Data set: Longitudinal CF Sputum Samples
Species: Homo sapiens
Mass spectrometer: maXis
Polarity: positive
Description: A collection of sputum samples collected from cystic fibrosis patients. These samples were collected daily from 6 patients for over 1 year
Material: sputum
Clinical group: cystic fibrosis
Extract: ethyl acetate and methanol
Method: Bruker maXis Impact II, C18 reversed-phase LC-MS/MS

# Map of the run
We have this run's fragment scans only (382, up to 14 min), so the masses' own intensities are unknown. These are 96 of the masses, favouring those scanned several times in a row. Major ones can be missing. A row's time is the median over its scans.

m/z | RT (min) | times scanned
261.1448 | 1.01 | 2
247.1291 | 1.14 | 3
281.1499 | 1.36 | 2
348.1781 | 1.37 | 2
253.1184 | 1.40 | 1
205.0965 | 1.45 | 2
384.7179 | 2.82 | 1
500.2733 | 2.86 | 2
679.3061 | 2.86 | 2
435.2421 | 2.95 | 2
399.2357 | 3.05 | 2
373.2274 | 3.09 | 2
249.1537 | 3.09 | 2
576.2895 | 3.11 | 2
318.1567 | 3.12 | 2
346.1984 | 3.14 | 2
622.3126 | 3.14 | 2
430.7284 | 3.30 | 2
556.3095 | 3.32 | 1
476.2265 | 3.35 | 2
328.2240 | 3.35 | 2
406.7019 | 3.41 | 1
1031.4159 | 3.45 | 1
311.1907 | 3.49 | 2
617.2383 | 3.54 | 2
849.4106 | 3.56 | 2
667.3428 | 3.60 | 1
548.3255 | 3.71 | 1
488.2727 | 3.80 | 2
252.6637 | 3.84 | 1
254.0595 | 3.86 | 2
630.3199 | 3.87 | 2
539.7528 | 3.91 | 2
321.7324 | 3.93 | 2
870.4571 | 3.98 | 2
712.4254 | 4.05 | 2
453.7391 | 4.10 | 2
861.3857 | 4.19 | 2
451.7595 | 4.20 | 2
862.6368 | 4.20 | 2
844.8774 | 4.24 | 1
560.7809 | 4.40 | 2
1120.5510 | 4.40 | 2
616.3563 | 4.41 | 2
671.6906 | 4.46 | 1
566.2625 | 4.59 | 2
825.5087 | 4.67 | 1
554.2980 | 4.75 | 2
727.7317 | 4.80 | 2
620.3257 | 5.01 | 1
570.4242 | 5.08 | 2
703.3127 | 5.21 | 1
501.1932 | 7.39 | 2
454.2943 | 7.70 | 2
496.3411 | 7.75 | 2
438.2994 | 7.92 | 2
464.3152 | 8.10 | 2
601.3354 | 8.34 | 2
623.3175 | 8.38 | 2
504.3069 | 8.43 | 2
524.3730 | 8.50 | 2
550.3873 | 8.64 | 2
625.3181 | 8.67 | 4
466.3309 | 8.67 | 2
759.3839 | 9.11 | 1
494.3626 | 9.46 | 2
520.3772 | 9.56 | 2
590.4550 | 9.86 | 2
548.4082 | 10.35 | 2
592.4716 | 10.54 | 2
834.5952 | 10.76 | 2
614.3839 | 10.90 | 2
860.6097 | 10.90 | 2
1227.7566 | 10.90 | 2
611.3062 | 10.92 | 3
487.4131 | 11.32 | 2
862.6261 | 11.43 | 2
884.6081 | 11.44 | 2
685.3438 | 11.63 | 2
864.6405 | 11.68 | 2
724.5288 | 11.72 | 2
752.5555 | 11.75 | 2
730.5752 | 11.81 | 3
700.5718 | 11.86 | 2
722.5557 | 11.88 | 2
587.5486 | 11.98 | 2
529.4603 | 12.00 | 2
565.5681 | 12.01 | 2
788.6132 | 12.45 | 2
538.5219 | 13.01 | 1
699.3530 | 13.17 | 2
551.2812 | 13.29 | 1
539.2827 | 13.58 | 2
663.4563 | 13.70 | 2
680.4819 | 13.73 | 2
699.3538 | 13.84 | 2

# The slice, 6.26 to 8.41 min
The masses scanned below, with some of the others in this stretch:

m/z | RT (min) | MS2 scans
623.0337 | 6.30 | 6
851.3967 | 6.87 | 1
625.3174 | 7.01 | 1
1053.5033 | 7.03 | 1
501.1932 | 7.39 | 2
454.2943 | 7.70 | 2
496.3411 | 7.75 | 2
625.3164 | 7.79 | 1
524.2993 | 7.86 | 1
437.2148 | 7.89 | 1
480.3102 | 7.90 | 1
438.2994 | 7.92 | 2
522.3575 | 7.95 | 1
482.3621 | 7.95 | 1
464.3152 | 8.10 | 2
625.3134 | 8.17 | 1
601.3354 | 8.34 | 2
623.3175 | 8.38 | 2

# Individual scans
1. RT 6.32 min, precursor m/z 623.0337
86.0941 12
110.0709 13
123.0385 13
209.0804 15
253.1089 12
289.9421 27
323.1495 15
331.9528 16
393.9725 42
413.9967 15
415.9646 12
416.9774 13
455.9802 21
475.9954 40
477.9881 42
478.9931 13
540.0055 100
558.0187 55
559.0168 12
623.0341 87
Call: Neutral losses: CH2O2 + H2O to 559.0168. Low-mass fragments fit 110.0709 C5H8N3+.

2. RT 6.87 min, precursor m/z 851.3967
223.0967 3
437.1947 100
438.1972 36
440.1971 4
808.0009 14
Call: Best ion formula, uncertain: C48H60NaO12+. (p = 0.79)

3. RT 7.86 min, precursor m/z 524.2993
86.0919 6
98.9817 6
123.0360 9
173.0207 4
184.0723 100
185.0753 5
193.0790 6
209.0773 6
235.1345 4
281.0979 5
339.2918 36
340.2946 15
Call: Likely formula C24H46NO9P ([M+H]+, ion C24H47NO9P+). (p = 0.76). Likely class: Glycerophospholipids. This scan alone may not settle the call.
Peak formulas, by exact mass: 184.0723 = C5H15NO4P+ | 173.0207 = C3H10O6P+

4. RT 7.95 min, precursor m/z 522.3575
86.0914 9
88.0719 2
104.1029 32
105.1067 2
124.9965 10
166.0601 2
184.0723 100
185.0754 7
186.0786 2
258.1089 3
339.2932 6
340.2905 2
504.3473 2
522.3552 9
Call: Composition C26H53NO7P+; not identified further. (p = 0.98). Likely class: Glycerophospholipids. This scan alone may not settle the call.
Peak formulas, by exact mass: 522.3552 = C26H53NO7P+ precursor | 184.0723 = C5H15NO4P+

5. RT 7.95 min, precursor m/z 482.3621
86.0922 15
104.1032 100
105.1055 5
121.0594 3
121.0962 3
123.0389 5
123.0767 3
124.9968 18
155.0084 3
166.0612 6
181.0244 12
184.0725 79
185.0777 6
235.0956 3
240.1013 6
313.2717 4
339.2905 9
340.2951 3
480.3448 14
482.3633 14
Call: Likely formula C24H52NO6P ([M+H]+, ion C24H53NO6P+).

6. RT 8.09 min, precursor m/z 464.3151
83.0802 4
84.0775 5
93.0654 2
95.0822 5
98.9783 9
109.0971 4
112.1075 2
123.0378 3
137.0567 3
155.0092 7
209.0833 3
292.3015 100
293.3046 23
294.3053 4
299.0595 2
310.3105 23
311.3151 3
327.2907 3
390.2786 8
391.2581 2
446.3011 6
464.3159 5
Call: Composition C23H47NO6P+; not identified further. This scan alone may not settle the call.

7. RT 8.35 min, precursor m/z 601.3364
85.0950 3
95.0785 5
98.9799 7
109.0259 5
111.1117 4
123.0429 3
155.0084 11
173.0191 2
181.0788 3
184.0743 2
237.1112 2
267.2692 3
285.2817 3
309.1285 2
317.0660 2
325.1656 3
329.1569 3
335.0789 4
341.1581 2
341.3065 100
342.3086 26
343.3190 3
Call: Likely the lipid PI O-18:0 (C27H53O12P, [M+H]+). Another ion of the same compound would help confirm this. (p = 0.78).
Peak formulas, by exact mass: 341.3065 = C21H41O3+

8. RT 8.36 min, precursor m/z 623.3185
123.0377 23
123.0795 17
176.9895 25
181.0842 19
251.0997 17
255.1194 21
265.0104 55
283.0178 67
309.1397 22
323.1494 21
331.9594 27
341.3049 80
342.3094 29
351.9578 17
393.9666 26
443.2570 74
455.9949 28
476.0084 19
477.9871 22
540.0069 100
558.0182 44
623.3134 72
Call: Elutes with scan 7, and the two masses fit one molecule, C27H53O12P, as [M+H]+ there and [M+Na]+ here. The ion is then C27H53NaO12P+.

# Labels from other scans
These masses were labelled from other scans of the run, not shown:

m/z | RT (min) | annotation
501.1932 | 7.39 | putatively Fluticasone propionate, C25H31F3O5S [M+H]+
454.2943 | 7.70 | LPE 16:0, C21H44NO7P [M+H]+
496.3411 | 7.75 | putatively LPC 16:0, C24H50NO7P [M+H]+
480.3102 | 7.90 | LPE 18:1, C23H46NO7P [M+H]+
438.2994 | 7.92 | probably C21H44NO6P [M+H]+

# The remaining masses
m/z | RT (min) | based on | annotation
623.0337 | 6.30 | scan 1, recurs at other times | not assigned (perhaps background, or a peak's tail)
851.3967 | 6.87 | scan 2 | tentatively C48H60NaO12+
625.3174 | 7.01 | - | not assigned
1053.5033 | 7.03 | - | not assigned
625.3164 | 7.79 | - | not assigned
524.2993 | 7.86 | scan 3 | probably C24H46NO9P [M+H]+
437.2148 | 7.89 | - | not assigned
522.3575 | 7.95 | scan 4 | probably C26H53NO7P+
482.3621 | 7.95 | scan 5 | probably C24H52NO6P [M+H]+
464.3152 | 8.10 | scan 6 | probably C23H47NO6P+
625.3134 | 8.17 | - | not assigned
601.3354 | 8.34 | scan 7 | likely PI O-18:0, C27H53O12P [M+H]+
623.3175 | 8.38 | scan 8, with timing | probably [M+Na]+ of the molecule that gives 601.3354 (likely PI O-18:0)

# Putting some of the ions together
- At 8.34 min, 2 masses probably come from one molecule, likely PI O-18:0 (C27H53O12P): 601.3354 [M+H]+ and 623.3175 [M+Na]+.